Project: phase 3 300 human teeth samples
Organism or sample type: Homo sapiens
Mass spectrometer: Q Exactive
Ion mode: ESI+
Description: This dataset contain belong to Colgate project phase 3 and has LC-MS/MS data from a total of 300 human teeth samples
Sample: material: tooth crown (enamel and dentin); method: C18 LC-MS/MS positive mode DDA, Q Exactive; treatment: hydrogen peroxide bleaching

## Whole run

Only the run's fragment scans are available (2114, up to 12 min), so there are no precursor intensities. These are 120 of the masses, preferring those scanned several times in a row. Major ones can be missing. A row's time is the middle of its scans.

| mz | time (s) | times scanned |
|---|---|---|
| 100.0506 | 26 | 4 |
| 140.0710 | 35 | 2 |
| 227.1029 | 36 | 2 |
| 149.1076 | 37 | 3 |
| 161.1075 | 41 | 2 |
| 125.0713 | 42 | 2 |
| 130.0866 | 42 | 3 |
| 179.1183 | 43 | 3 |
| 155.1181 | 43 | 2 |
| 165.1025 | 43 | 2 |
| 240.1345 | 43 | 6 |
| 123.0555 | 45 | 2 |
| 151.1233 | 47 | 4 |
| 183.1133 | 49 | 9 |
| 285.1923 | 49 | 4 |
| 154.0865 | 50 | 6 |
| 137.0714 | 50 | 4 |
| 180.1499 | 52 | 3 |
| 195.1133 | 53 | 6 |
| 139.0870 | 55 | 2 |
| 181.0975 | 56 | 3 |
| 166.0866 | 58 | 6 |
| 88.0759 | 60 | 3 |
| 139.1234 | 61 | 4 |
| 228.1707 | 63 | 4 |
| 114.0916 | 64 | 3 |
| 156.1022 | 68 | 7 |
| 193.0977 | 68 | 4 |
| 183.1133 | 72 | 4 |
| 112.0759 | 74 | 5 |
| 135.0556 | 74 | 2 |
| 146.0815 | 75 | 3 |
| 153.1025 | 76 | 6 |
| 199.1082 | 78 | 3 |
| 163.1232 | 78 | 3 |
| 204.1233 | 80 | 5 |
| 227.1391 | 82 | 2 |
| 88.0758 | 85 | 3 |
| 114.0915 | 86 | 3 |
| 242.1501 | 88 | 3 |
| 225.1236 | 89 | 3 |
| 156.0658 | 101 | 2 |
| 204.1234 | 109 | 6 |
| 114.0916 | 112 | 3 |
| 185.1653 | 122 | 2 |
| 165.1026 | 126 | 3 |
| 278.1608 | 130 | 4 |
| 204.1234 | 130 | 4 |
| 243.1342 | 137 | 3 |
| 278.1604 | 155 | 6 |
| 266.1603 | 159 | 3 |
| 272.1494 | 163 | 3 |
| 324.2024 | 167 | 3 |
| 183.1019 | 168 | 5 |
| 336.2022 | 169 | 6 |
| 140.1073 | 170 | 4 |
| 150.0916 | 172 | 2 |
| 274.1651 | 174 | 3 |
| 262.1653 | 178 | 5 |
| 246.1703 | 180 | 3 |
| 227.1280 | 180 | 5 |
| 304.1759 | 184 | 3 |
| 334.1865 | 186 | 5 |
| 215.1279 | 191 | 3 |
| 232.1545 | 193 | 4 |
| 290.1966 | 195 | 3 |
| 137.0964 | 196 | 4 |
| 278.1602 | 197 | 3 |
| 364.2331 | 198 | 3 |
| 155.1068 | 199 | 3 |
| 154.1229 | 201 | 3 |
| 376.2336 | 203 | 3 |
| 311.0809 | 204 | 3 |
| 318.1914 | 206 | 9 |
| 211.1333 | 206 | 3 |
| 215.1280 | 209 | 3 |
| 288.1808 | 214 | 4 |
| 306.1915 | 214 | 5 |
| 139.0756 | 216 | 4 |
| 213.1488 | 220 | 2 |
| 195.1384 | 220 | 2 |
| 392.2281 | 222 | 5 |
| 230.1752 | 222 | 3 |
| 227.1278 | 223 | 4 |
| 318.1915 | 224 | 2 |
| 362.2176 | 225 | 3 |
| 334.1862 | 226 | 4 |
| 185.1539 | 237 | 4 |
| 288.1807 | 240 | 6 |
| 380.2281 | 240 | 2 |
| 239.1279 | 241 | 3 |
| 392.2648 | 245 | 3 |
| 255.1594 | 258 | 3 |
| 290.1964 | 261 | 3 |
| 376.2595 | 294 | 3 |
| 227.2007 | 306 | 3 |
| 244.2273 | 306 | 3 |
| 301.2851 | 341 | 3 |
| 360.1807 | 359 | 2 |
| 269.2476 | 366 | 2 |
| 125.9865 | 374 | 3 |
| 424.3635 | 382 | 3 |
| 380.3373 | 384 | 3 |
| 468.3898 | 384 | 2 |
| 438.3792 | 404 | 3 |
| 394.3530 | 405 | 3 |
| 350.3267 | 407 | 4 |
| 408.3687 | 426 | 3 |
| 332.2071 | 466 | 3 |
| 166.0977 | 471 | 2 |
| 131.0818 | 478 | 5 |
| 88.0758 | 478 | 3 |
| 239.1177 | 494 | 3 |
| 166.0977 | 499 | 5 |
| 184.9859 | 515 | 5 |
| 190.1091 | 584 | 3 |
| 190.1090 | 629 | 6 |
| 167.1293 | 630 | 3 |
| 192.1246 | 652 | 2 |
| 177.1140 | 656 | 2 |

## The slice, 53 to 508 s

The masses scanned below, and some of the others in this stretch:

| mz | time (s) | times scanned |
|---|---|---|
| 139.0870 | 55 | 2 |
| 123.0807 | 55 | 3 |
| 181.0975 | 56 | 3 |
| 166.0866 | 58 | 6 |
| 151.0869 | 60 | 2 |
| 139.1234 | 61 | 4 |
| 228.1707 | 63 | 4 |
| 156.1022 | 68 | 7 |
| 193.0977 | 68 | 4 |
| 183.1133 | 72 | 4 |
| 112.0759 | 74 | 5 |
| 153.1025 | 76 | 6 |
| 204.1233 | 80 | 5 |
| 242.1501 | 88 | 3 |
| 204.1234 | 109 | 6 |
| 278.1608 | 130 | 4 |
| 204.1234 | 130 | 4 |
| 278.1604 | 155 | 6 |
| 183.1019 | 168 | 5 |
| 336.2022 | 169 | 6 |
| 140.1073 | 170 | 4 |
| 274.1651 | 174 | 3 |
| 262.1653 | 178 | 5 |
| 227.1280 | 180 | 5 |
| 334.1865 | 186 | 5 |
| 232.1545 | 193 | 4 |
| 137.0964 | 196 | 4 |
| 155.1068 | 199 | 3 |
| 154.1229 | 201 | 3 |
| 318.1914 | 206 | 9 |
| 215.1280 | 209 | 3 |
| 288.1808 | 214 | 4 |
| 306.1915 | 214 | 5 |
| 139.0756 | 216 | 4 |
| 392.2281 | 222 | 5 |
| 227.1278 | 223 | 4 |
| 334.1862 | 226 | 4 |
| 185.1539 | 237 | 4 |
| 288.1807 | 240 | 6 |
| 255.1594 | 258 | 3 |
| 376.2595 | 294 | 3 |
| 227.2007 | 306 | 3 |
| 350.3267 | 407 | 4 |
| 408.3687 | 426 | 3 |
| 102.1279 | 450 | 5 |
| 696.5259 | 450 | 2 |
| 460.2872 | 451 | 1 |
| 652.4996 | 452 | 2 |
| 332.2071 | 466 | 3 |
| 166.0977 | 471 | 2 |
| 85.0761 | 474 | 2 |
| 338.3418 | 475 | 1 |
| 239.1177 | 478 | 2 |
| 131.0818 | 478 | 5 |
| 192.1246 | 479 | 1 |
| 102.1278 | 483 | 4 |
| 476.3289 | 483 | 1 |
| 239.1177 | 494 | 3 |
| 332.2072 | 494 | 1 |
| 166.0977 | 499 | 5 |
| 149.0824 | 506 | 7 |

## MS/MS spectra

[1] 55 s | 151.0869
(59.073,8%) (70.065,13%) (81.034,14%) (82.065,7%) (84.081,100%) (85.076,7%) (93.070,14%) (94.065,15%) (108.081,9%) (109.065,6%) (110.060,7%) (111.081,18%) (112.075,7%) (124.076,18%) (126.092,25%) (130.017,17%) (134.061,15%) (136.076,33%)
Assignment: Ion formula C8H11N2O+; adduct and structure open. Estimated probability 0.99.
Annotated peaks: 134.061 C8H8NO+ | 124.076 C7H10NO+ | 112.075 C6H10NO+ | 111.081 C7H11O+ | 110.060 C6H8NO+ | 109.065 C7H9O+ | 108.081 C7H10N+ | 94.065 C6H8N+ | 93.070 C7H9+ | 85.076 C4H9N2+ | 84.081 C5H10N+ | 82.065 C5H8N+ | 81.034 C5H5O+ | 70.065 C4H8N+

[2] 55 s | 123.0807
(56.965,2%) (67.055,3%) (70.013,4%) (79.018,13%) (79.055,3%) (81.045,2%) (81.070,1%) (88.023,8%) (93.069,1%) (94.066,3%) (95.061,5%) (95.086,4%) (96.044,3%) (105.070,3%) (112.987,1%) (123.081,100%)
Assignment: C8H11O+; most likely C8H10O as [M+H]+. No structure assigned. Estimated probability 0.93.
Annotated peaks: 123.081 C8H11O+ (precursor) | 105.070 C8H9+ | 95.086 C7H11+ | 93.069 C7H9+ | 81.070 C6H9+ | 79.055 C6H7+ | 79.018 C5H3O+ | 67.055 C5H7+

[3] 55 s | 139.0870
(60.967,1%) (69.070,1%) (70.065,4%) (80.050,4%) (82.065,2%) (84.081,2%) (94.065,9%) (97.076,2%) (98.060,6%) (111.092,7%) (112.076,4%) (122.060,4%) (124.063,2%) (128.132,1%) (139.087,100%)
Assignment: Ion formula C7H11N2O+; adduct and structure open. May be an in-source fragment. Estimated probability 0.99.
Annotated peaks: 139.087 C7H11N2O+ (precursor) | 124.063 C6H8N2O+• | 122.060 C7H8NO+ | 112.076 C6H10NO+ | 111.092 C6H11N2+ | 98.060 C5H8NO+ | 97.076 C5H9N2+ | 94.065 C6H8N+ | 84.081 C5H10N+ | 82.065 C5H8N+ | 80.050 C5H6N+ | 70.065 C4H8N+ | 69.070 C5H9+

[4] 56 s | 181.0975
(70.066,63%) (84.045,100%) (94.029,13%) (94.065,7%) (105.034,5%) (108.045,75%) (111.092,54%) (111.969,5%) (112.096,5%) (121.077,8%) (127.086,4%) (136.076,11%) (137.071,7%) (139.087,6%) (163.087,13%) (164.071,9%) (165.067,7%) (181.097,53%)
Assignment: Ion formula C9H13N2O2+; adduct and structure open. Estimated probability 1.00.
Annotated peaks: 181.097 C9H13N2O2+ (precursor) | 165.067 C8H9N2O2+ | 164.071 C9H10NO2+ | 163.087 C9H11N2O+ | 139.087 C7H11N2O+ | 137.071 C7H9N2O+ | 136.076 C8H10NO+ | 127.086 C6H11N2O+ | 121.077 C7H9N2+ | 111.092 C6H11N2+ | 108.045 C6H6NO+ | 105.034 C7H5O+ | 94.065 C6H8N+ | 94.029 C5H4NO+ | 84.045 C4H6NO+ | 70.066 C4H8N+

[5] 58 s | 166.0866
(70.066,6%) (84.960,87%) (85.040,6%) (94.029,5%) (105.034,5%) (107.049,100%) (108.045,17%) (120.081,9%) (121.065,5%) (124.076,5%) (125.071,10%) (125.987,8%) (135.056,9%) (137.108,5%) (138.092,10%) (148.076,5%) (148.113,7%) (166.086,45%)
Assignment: Ion formula C9H12NO2+; adduct and structure open. Estimated probability 0.99.
Annotated peaks: 166.086 C9H12NO2+ (precursor) | 148.076 C9H10NO+ | 138.092 C8H12NO+ | 124.076 C7H10NO+ | 121.065 C8H9O+ | 120.081 C8H10N+ | 108.045 C6H6NO+ | 107.049 C7H7O+ | 105.034 C7H5O+ | 94.029 C5H4NO+ | 70.066 C4H8N+

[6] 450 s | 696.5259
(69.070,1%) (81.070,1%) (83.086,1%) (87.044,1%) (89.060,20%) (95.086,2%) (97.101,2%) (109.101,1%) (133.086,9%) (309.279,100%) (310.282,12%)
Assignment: Tentatively CCCCCCCCC=CCCCCCCCC(=O)OCCOCCOCCOCCOCCOCCOCCOCCOCCO or a related isomer (C36H70O11, [M+NH4]+). Estimated probability 0.65. Class: Fatty Acyls.
Annotated peaks: 309.279 C20H37O2+ | 133.086 C6H13O3+ | 89.060 C4H9O2+

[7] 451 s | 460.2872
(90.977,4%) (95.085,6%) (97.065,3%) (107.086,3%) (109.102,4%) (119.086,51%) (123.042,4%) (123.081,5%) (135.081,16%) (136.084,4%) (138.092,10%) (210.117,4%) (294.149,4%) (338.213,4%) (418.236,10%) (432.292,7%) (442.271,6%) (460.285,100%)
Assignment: Neutral losses: CO to 432.292. By mass alone: 138.092 C8H12NO+, 135.081 C9H11O+, 123.081 C8H11O+, 119.086 C9H11+, 109.102 C8H13+, 107.086 C8H11+, 97.065 C6H9O+, 95.085 C7H11+.

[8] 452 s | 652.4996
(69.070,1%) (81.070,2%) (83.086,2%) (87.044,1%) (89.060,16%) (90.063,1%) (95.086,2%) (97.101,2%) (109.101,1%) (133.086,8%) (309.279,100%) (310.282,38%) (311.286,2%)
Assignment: Tentatively CCCCCCCCC=CCCCCCCCC(=O)OCCOCCOCCOCCOCCOCCOCCOCCO or a related isomer (C34H66O10, [M+NH4]+). Estimated probability 0.59.
Annotated peaks: 309.279 C20H37O2+

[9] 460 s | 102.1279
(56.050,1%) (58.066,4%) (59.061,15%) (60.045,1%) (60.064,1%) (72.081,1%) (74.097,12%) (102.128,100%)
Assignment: Ion formula C6H16N+; adduct and structure open. Estimated probability 0.97.
Annotated peaks: 102.128 C6H16N+ (precursor) | 74.097 C4H12N+ | 72.081 C4H10N+ | 58.066 C3H8N+

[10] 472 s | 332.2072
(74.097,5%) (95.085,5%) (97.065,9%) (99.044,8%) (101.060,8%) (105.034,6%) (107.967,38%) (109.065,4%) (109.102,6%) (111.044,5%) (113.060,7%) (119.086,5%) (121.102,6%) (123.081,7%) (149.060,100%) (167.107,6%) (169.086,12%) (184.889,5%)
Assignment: C16H30NO6+; most likely C16H26O6 as [M+NH4]+. No structure assigned. This scan alone may not settle the call. Estimated probability 0.82.
Annotated peaks: 169.086 C9H13O3+ | 167.107 C10H15O2+ | 149.060 C9H9O2+ | 123.081 C8H11O+ | 121.102 C9H13+ | 119.086 C9H11+ | 113.060 C6H9O2+ | 111.044 C6H7O2+ | 109.102 C8H13+ | 109.065 C7H9O+ | 105.034 C7H5O+ | 101.060 C5H9O2+ | 99.044 C5H7O2+ | 97.065 C6H9O+ | 95.085 C7H11+

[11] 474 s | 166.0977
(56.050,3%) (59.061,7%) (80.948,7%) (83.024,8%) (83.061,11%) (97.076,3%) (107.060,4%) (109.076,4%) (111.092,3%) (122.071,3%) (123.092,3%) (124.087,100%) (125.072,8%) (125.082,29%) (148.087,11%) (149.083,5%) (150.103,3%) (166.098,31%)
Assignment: C8H12N3O+; most likely C8H11N3O as [M+H]+. No structure assigned. Estimated probability 0.89.
Annotated peaks: 166.098 C8H12N3O+ (precursor) | 148.087 C8H10N3+ | 125.072 C6H9N2O+ | 124.087 C6H10N3+ | 107.060 C6H7N2+ | 83.061 C4H7N2+ | 83.024 C3H3N2O+ | 59.061 C2H7N2+
Candidates for C8H11N3O [M+H]+, with the chance of each: N-(2,5-dimethylpyrimidin-4-yl)acetamide, CC(=O)Nc1nc(C)ncc1C (in silico): 0.09 | CC(=O)Nc1cnc(C)nc1C (in silico): 0.04 | CC(=O)Nc1nc(C)cnc1C (in silico): 0.04 | not listed: 0.83

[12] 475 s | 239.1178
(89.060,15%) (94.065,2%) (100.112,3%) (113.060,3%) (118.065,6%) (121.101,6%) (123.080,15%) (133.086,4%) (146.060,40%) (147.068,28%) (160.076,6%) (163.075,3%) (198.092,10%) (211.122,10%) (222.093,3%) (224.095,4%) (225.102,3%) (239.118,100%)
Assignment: C15H15N2O+; most likely C15H14N2O as [M+H]+. No structure assigned. This scan alone may not settle the call. Estimated probability 0.84.
Annotated peaks: 239.118 C15H15N2O+ (precursor) | 225.102 C14H13N2O+ | 224.095 C14H12N2O+• | 211.122 C14H15N2+ | 198.092 C13H12NO+ | 160.076 C10H10NO+ | 147.068 C9H9NO+• | 146.060 C9H8NO+ | 123.080 C8H11O+ | 118.065 C8H8N+ | 94.065 C6H8N+
Candidates for C15H14N2O [M+H]+, with the chance of each: 1-methyl-3-(pyridin-4-ylmethyl)-3H-indol-2-one, CN1C(=O)C(Cc2ccncc2)c2ccccc21: 0.09 | 1-methyl-3-(pyridin-3-ylmethyl)-3H-indol-2-one, CN1C(=O)C(Cc2cccnc2)c2ccccc21: 0.03 | not listed: 0.88

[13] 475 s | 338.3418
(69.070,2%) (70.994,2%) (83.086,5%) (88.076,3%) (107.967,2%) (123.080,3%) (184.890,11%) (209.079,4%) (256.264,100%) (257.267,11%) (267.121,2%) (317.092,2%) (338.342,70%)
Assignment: Tentatively N-cyclohexylhexadecanamide, CCCCCCCCCCCCCCCC(=O)NC1CCCCC1 or a related isomer (C22H43NO, [M+H]+). Estimated probability 0.60.
Annotated peaks: 338.342 C22H44NO+ (precursor) | 256.264 C16H34NO+ | 83.086 C6H11+

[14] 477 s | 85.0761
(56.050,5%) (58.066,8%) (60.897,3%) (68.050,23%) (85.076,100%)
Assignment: C4H9N2+; most likely C4H8N2 as [M+H]+. No structure assigned. Estimated probability 0.70.
Annotated peaks: 85.076 C4H9N2+ (precursor) | 68.050 C4H6N+ | 58.066 C3H8N+ | 56.050 C3H6N+
Candidates for C4H8N2 [M+H]+, with the chance of each: 4-aminobutanenitrile, N#CCCCN: 0.06 | 2-methylpropane-1,3-diimine, CC(C=N)C=N: 0.04 | not listed: 0.90

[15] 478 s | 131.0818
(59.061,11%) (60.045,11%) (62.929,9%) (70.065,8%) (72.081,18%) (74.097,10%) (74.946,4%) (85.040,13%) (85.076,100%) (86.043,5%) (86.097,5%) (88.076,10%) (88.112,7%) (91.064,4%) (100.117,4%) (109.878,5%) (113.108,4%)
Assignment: C5H11N2O2+; most likely C5H10N2O2 as [M+H]+. No structure assigned. Estimated probability 0.81.
Annotated peaks: 88.076 C4H10NO+ | 85.076 C4H9N2+ | 85.040 C3H5N2O+ | 72.081 C4H10N+ | 70.065 C4H8N+ | 60.045 C2H6NO+ | 59.061 C2H7N2+
Candidates for C5H10N2O2 [M+H]+, with the chance of each: O=C(O)C1CCCNN1: 0.20 | 1-amino-l-proline, NN1CCCC1C(=O)O: 0.06 | piperazine-2-carboxylic acid, O=C(O)C1CNCCN1: 0.05 | not listed: 0.69

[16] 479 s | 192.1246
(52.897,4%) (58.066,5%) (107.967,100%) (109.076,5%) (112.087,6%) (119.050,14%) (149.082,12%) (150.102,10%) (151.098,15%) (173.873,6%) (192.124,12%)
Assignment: Ion formula C9H14N5+; adduct and structure open. This scan alone may not settle the call. Some main peaks are unassigned, so the spectrum may be mixed.

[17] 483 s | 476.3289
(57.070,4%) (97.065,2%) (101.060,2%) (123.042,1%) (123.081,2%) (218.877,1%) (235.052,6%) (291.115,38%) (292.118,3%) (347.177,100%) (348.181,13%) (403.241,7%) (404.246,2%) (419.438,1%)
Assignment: Tentatively bis(2,4-ditert-butylphenyl) hydrogen phosphite, CC(C)(C)c1ccc(OP(O)Oc2ccc(C(C)(C)C)cc2C(C)(C)C)c(C(C)(C)C)c1 (C28H43O3P, [M+NH4]+). Estimated probability 0.57.
Annotated peaks: 403.241 C24H36O3P+ | 347.177 C20H28O3P+ | 291.115 C16H20O3P+ | 235.052 C12H12O3P+
Candidates for C28H43O3P [M+NH4]+, with the chance of each: bis(2,4-ditert-butylphenyl) hydrogen phosphite, CC(C)(C)c1ccc(OP(O)Oc2ccc(C(C)(C)C)cc2C(C)(C)C)c(C(C)(C)C)c1: 0.57 | not listed: 0.43

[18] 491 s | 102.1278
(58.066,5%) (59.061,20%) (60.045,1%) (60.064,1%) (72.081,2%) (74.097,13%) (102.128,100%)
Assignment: Ion formula C6H16N+; adduct and structure open.

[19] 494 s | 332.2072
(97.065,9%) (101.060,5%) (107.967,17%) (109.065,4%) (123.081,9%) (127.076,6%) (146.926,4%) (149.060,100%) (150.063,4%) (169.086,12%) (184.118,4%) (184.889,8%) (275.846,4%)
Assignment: Candidate ion formulas, none certain: C16H30NO6+, score 0.59. Under C16H30NO6+: peaks explained: 169.086 C9H13O3+, 149.060 C9H9O2+, 127.076 C7H11O2+, 123.081 C8H11O+, 101.060 C5H9O2+, 97.065 C6H9O+.

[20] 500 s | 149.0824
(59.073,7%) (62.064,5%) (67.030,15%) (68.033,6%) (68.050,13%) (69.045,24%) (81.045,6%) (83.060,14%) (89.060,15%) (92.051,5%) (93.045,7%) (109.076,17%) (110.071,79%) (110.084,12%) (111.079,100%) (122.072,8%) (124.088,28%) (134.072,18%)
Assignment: Ion formula probably C7H9N4+.

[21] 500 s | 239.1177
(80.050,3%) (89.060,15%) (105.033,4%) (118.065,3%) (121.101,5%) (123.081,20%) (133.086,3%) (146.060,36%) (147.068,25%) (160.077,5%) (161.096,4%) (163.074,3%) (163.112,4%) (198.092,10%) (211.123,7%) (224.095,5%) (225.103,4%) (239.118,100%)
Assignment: Ion formula probably C15H15N2O+. This spectrum alone may not be enough to confirm it. Estimated probability 0.83.
Annotated peaks: 239.118 C15H15N2O+ (precursor) | 225.103 C14H13N2O+ | 224.095 C14H12N2O+• | 211.123 C14H15N2+ | 198.092 C13H12NO+ | 161.096 C11H13O+ | 160.077 C10H10NO+ | 147.068 C9H9NO+• | 146.060 C9H8NO+ | 123.081 C8H11O+ | 118.065 C8H8N+ | 105.033 C7H5O+ | 80.050 C5H6N+

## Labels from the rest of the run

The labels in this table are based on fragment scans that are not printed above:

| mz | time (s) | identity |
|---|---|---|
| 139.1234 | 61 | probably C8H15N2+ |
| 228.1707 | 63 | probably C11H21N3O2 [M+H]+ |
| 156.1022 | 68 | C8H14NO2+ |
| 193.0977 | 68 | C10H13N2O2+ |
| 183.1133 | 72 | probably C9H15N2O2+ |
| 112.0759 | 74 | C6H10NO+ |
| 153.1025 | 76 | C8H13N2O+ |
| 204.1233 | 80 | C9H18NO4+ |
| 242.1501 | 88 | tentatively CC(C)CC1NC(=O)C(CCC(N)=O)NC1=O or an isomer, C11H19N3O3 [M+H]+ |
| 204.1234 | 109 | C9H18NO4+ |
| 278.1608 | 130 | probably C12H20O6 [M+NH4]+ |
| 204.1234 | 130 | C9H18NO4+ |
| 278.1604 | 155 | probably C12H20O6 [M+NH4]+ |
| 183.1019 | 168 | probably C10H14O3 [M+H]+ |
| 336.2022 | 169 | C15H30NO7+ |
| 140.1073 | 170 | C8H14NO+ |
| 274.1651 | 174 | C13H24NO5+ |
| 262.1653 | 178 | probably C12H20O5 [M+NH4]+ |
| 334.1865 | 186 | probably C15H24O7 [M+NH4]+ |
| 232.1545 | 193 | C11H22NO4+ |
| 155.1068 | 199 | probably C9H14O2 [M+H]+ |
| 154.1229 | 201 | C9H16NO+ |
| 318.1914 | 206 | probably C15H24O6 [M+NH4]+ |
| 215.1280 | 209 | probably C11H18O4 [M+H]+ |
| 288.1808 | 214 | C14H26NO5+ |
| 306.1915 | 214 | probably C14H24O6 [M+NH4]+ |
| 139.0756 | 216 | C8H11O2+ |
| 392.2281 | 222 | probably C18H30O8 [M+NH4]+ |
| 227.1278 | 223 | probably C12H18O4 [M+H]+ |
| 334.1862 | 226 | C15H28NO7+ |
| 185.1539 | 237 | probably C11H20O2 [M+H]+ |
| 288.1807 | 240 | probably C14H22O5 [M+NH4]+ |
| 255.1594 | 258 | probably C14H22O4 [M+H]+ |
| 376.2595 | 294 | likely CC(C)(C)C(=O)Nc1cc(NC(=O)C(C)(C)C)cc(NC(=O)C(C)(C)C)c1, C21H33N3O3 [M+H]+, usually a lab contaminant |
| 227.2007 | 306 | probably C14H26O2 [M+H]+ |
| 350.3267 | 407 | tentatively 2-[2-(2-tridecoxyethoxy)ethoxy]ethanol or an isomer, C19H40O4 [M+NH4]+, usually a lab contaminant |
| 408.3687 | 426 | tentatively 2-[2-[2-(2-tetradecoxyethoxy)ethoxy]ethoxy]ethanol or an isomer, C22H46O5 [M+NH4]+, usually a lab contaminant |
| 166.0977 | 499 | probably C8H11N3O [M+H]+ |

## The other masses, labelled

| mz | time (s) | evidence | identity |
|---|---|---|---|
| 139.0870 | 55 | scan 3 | C7H11N2O+ |
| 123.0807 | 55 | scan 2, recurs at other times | probably C8H10O [M+H]+ (perhaps background, or a peak's tail) |
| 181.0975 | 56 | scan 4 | C9H13N2O2+ |
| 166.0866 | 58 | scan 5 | C9H12NO2+ |
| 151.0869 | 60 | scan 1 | C8H11N2O+ |
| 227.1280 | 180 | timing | probably [M+H-H2O]+ of the molecule that gives 262.1653 (C12H20O5) |
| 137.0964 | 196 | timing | probably [M+H-H2O]+ of the molecule that gives 155.1068 (C9H14O2) |
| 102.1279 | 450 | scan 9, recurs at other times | C6H16N+ (perhaps background, or a peak's tail) |
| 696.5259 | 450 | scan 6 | tentatively CCCCCCCCC=CCCCCCCCC(=O)OCCOCCOCCOCCOCCOCCOCCOCCOCCO or an isomer, C36H70O11 [M+NH4]+, usually a lab contaminant |
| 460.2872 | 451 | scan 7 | unassigned |
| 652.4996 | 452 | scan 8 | tentatively CCCCCCCCC=CCCCCCCCC(=O)OCCOCCOCCOCCOCCOCCOCCOCCO or an isomer, C34H66O10 [M+NH4]+, usually a lab contaminant |
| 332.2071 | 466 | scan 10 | probably C16H26O6 [M+NH4]+ |
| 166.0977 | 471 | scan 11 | probably C8H11N3O [M+H]+ |
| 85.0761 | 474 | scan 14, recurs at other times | probably C4H8N2 [M+H]+ (perhaps background, or a peak's tail) |
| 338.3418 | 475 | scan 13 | tentatively N-cyclohexylhexadecanamide or an isomer, C22H43NO [M+H]+, usually a lab contaminant |
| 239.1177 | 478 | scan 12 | probably C15H14N2O [M+H]+ |
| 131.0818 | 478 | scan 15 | probably C5H10N2O2 [M+H]+ |
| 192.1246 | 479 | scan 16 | probably C9H14N5+ (the spectrum may be mixed) |
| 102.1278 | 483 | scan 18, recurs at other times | probably C6H16N+ (perhaps background, or a peak's tail) |
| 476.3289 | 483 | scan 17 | tentatively bis(2,4-ditert-butylphenyl) hydrogen phosphite, C28H43O3P [M+NH4]+, usually a lab contaminant |
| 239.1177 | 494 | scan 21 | tentatively C15H15N2O+ |
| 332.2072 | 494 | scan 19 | unassigned |
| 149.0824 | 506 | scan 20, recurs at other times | tentatively C7H9N4+ (perhaps background, or a peak's tail) |

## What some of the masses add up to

- At 178 s, 2 masses probably come from one molecule, C12H20O5: 262.1653 [M+NH4]+ and 227.1280 [M+H-H2O]+.
- At 199 s, 2 masses probably come from one molecule, C9H14O2: 155.1068 [M+H]+ and 137.0964 [M+H-H2O]+.